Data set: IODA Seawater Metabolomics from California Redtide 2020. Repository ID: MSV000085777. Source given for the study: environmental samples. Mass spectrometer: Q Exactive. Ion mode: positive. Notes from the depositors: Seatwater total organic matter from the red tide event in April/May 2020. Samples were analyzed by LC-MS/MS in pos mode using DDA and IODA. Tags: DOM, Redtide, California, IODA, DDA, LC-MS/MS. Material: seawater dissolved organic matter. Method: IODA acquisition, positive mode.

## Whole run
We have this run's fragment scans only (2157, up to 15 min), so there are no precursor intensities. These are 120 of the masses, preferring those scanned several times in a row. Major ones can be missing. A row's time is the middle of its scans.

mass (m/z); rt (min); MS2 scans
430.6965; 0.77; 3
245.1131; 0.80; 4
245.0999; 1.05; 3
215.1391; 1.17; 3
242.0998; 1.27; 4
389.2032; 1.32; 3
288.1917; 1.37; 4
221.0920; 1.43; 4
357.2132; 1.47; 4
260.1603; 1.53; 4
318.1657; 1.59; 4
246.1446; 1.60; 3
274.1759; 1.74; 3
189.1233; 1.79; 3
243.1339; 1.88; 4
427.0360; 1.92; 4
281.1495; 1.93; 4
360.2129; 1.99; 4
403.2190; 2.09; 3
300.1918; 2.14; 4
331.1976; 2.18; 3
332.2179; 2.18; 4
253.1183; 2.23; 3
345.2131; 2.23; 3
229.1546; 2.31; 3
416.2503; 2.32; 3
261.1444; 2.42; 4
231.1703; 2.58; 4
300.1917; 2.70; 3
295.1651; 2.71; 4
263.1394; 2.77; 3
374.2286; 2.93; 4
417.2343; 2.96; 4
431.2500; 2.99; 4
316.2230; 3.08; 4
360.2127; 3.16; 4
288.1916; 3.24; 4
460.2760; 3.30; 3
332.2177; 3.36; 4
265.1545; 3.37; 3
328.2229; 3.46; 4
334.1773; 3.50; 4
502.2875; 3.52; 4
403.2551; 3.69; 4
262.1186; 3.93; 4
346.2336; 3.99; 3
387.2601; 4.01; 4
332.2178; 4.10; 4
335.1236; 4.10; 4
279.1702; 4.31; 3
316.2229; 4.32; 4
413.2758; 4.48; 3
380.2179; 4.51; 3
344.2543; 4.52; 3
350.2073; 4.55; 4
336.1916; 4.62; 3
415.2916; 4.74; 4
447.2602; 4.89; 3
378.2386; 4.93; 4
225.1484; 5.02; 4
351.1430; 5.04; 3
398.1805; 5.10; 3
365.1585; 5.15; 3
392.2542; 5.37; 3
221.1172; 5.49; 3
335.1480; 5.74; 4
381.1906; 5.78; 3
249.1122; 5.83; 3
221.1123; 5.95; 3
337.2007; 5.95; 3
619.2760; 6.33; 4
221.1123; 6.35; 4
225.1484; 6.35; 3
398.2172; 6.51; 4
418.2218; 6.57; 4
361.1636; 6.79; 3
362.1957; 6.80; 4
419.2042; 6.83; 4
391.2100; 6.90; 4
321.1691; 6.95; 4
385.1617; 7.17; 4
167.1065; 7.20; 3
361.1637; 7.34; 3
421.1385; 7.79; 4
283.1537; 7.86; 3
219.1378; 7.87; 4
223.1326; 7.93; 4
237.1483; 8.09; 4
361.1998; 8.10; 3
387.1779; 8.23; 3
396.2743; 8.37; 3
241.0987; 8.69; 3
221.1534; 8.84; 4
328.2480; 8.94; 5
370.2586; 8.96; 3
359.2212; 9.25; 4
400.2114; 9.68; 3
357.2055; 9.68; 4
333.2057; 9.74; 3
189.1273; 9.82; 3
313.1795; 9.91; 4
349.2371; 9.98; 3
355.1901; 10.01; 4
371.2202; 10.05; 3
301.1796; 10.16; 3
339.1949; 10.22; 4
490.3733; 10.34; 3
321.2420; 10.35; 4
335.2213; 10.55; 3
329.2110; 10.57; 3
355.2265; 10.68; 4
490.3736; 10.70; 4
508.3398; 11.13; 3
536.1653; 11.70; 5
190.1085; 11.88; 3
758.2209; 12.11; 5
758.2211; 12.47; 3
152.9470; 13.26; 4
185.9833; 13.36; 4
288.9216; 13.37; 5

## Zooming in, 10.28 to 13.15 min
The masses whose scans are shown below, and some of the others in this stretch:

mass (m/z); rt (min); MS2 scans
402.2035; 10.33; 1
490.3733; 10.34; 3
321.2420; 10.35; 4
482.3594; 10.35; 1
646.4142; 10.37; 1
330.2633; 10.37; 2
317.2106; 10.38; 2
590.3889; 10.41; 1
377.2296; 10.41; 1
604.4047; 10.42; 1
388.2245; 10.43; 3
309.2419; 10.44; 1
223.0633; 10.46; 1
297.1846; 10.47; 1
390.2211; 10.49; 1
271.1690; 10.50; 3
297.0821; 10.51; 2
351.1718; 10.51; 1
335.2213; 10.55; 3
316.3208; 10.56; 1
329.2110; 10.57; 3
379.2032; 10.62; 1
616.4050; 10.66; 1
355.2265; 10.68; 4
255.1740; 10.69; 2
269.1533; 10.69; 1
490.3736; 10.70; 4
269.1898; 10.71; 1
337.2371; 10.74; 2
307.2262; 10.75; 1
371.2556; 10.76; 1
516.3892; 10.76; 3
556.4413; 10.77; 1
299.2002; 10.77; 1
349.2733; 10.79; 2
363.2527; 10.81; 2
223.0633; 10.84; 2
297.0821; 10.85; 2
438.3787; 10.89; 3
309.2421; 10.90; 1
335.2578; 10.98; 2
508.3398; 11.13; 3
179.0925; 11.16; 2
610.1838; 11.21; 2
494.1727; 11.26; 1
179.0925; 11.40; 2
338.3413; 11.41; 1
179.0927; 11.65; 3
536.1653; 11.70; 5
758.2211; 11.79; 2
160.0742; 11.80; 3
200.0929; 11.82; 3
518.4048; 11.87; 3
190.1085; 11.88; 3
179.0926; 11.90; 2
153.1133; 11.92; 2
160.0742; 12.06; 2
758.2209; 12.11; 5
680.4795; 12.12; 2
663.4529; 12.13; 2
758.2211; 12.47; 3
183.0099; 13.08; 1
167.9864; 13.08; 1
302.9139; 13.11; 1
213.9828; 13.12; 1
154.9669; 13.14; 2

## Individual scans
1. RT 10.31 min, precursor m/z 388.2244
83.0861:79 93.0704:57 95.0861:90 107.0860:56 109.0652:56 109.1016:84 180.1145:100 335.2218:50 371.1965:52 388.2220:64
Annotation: Small ions: 109.1016 C8H13+, 109.0652 C7H9O+, 107.0860 C8H11+, 95.0861 C7H11+, 93.0704 C7H9+, 83.0861 C6H11+. Tentative formulas, best first: C24H31NNaO2+ 0.09.

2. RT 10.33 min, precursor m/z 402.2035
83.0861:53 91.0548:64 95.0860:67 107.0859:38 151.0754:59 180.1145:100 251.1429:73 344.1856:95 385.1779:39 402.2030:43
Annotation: Precursor loses NH3 to 385.1779. Small ions: 107.0859 C8H11+, 95.0860 C7H11+, 91.0548 C7H7+, 83.0861 C6H11+.

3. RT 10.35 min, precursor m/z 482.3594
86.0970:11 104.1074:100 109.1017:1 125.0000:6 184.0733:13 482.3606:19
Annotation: Probably LPC O-16:0, C24H52NO6P, as [M+H]+.
Assigned peaks:
- m/z 86.0970 C5H12N+
- m/z 104.1074 C5H14NO+
- m/z 125.0000 C2H6O4P+
- m/z 184.0733 C5H15NO4P+
- m/z 482.3606 precursor

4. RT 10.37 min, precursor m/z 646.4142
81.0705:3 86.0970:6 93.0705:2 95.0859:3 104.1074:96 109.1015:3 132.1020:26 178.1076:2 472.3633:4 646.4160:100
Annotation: Small ions: 132.1020 C6H14NO2+, 104.1074 C5H14NO+, 86.0970 C5H12N+. Tentative formulas, best first: C33H60NO11+ 0.26.

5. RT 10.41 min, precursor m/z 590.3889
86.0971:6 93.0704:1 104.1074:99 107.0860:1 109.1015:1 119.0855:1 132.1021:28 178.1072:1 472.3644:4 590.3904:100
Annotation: Small ions: 132.1021 C6H14NO2+, 104.1074 C5H14NO+, 86.0971 C5H12N+. Tentative formulas, best first: C30H56NO10+ 0.76.

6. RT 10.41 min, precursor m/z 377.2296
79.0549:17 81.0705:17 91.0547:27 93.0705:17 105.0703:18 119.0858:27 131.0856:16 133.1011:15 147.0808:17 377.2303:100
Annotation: C20H34NaO5+; most likely C20H34O5 as [M+Na]+. No structure assigned. Another ion of the same compound would help confirm this.
Assigned peaks:
- m/z 79.0549 C6H7+
- m/z 81.0705 C6H9+
- m/z 91.0547 C7H7+
- m/z 93.0705 C7H9+
- m/z 105.0703 C8H9+
- m/z 119.0858 C9H11+
- m/z 131.0856 C10H11+
- m/z 133.1011 C10H13+
- m/z 147.0808 C10H11O+
- m/z 377.2303 precursor

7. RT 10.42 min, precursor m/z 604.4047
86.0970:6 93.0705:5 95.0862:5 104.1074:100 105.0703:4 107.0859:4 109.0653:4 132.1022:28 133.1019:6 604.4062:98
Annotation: Best ion formula, uncertain: C31H58NO10+. The call may need more than this one scan.
Assigned peaks:
- m/z 93.0705 C7H9+
- m/z 95.0862 C7H11+
- m/z 105.0703 C8H9+
- m/z 107.0859 C8H11+
- m/z 109.0653 C7H9O+
- m/z 133.1019 C10H13+
- m/z 604.4062 precursor

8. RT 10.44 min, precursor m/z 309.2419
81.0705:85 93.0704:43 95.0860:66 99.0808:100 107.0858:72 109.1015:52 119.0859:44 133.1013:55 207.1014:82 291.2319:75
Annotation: Tentatively the lipid MG 16:2 (C19H34O4, [M+H-H2O]+).
Assigned peaks:
- m/z 81.0705 C6H9+
- m/z 93.0704 C7H9+
- m/z 95.0860 C7H11+
- m/z 99.0808 C6H11O+
- m/z 107.0858 C8H11+
- m/z 109.1015 C8H13+
- m/z 119.0859 C9H11+ (C10H22O3 lost)
- m/z 133.1013 C10H13+ (C9H20O3 lost)
- m/z 291.2319 C19H31O2+ (H2O lost)

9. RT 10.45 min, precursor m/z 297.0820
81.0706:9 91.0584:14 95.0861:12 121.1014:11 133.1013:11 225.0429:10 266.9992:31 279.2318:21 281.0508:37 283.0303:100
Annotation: Reads as metal adduct ion.

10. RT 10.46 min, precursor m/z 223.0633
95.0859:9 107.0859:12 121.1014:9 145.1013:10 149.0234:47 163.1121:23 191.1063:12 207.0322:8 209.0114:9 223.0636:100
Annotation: Small ions: 107.0859 C8H11+, 95.0859 C7H11+.

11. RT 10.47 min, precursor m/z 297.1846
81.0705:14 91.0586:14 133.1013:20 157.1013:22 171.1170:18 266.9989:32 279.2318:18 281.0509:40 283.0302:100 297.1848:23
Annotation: Ion formula C20H25O2+; adduct and structure open. Some main peaks are unassigned, so the spectrum may be mixed.

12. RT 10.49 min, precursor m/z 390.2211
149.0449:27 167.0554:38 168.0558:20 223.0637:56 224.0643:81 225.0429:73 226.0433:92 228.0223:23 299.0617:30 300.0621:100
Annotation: Small ions: 168.0558 C10H6N3+, 149.0449 C5H9O5+.

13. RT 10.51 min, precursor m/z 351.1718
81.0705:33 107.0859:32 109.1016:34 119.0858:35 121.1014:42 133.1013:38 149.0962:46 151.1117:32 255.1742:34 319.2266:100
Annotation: Small ions: 151.1117 C10H15O+, 149.0962 C10H13O+, 133.1013 C10H13+, 121.1014 C9H13+, 119.0858 C9H11+, 109.1016 C8H13+, 107.0859 C8H11+, 81.0705 C6H9+.

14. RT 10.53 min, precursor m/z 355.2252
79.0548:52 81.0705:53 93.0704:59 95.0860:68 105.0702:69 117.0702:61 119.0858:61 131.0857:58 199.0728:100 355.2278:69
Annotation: Small ions: 131.0857 C10H11+, 119.0858 C9H11+, 117.0702 C9H9+, 105.0702 C8H9+, 95.0860 C7H11+, 93.0704 C7H9+, 79.0548 C6H7+. Tentative formulas, best first: C21H32NaO3+ 0.13.

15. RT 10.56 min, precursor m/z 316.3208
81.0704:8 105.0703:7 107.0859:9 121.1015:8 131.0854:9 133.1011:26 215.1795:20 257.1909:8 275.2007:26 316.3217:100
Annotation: Small ions: 107.0859 C8H11+, 105.0703 C8H9+, 81.0704 C6H9+.

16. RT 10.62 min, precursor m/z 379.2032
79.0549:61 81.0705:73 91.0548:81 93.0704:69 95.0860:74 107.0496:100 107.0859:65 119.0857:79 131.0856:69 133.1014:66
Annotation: Tentative formulas, best first: C21H32O4P+ 0.79; C22H32ClO3+ 0.16. If right, neutral C21H31O4P, [M+H]+. If C21H32O4P+: assigned ions: 133.1014 C10H13+, 131.0856 C10H11+, 119.0857 C9H11+, 107.0859 C8H11+, 107.0496 C7H7O+, 95.0860 C7H11+, 93.0704 C7H9+, 91.0548 C7H7+, 81.0705 C6H9+, 79.0549 C6H7+.

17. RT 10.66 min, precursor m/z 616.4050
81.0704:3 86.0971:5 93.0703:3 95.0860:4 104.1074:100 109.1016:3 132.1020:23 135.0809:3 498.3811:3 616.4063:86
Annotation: Small ions: 132.1020 C6H14NO2+, 104.1074 C5H14NO+. Tentative formulas, best first: C32H58NO10+ 0.78.

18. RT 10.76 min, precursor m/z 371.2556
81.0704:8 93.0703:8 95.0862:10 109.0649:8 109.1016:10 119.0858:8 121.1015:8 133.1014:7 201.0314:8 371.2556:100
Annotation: Best ion formula, uncertain: C22H36NaO3+.
Assigned peaks:
- m/z 81.0704 C6H9+
- m/z 93.0703 C7H9+
- m/z 95.0862 C7H11+
- m/z 109.0649 C7H9O+
- m/z 109.1016 C8H13+
- m/z 119.0858 C9H11+
- m/z 121.1015 C9H13+
- m/z 133.1014 C10H13+
- m/z 371.2556 precursor

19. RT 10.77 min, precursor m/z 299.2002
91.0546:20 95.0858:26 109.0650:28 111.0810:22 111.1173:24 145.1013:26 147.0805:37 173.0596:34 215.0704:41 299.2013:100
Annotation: Ion formula C20H27O2+; adduct and structure open.
Possible structures for C20H28O3 [M+H-H2O]+ (probability):
- 5,6-epoxyretinoate, CC(C=CC12OC1(C)CCCC2(C)C)=CC=CC(C)=CC(=O)O (10%)
- hydroxyretinoate, CC(C=CC1=C(C)C(O)CCC1(C)C)=CC=CC(C)=CC(=O)O (7%)
- CC(C#CC1(O)C(C)CCCC1(C)C)=CC=CC(C)=CC(=O)O (5%)
- none of these (78%)
Assigned peaks:
- m/z 91.0546 C7H7+
- m/z 95.0858 C7H11+
- m/z 109.0650 C7H9O+ (C13H18O lost)
- m/z 111.0810 C7H11O+ (C13H16O lost)
- m/z 111.1173 C8H15+ (C12H12O2 lost)
- m/z 145.1013 C11H13+ (C9H14O2 lost)
- m/z 147.0805 C10H11O+ (C10H16O lost)
- m/z 173.0596 C11H9O2+ (C9H18 lost)
- m/z 299.2013 precursor

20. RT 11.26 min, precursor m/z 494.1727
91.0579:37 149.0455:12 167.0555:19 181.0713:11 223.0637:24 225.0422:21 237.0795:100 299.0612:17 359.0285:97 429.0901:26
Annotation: Reads as siloxane background ion.

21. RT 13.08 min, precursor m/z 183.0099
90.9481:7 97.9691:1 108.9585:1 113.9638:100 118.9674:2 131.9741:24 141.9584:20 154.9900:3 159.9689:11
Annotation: Reads as inorganic or metal-containing ion.

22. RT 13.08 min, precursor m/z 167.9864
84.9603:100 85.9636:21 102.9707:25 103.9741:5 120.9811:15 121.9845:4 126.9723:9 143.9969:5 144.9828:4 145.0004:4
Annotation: Reads as inorganic or metal-containing ion.

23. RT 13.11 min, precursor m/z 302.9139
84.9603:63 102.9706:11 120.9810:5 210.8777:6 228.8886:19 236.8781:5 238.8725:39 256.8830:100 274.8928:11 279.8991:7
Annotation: Reads as inorganic or metal-containing ion.

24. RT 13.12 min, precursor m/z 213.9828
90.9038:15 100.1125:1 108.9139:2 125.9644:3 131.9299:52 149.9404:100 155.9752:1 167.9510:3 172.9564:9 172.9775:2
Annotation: Reads as inorganic or metal-containing ion.

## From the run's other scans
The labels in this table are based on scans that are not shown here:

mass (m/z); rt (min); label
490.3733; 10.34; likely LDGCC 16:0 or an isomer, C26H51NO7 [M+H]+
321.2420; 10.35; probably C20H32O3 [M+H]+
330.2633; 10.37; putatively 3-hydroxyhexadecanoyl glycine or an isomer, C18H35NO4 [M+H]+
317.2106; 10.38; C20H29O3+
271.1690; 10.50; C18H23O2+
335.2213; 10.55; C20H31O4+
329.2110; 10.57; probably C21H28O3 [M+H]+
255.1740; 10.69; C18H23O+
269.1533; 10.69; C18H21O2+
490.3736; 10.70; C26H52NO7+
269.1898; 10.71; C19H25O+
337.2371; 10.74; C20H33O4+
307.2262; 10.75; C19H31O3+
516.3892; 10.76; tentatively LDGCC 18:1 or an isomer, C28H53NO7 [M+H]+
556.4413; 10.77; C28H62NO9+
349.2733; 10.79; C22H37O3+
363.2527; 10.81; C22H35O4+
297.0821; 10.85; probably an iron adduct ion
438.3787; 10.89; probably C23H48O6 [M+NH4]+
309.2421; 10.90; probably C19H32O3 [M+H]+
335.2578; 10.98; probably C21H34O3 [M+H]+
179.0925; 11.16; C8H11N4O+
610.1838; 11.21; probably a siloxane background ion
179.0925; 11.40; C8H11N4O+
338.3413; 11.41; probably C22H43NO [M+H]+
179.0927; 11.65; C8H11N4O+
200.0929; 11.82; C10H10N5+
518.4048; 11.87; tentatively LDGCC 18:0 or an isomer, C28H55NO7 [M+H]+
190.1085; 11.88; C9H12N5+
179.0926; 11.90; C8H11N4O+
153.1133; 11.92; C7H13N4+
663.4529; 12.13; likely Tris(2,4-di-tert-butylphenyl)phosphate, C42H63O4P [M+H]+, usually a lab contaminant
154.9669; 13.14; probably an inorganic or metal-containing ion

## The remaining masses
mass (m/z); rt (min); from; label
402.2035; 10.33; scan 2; unknown
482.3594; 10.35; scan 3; likely LPC O-16:0, C24H52NO6P [M+H]+
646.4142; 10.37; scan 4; unknown
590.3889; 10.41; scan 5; unknown
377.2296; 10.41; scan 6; probably C20H34O5 [M+Na]+
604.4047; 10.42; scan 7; tentatively C31H58NO10+
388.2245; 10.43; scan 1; unknown
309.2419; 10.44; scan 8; tentatively MG 16:2, C19H34O4 [M+H-H2O]+
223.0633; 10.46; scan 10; unknown
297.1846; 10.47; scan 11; probably C20H25O2+ (the spectrum may be mixed)
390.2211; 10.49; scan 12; unknown
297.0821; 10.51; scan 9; probably a metal adduct ion
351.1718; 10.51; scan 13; unknown
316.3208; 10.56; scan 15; unknown
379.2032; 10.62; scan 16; unknown
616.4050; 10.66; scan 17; unknown
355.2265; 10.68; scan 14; unknown
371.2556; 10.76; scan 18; tentatively C22H36NaO3+
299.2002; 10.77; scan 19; C20H27O2+
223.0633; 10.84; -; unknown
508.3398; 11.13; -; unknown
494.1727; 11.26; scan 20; probably a siloxane background ion
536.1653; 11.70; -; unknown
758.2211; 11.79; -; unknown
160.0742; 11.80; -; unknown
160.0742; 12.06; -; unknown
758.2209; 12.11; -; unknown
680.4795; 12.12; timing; probably [M+NH4]+ of the molecule that gives 663.4529 (likely Tris(2,4-di-tert-butylphenyl)phosphate), usually a lab contaminant
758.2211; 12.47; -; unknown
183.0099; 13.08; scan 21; probably an inorganic or metal-containing ion
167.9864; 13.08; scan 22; probably an inorganic or metal-containing ion
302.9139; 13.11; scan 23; probably an inorganic or metal-containing ion
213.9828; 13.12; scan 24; probably an inorganic or metal-containing ion

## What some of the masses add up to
- At 12.13 min, 2 masses probably come from one molecule, likely Tris(2,4-di-tert-butylphenyl)phosphate (C42H63O4P), usually a lab contaminant: 663.4529 [M+H]+ and 680.4795 [M+NH4]+.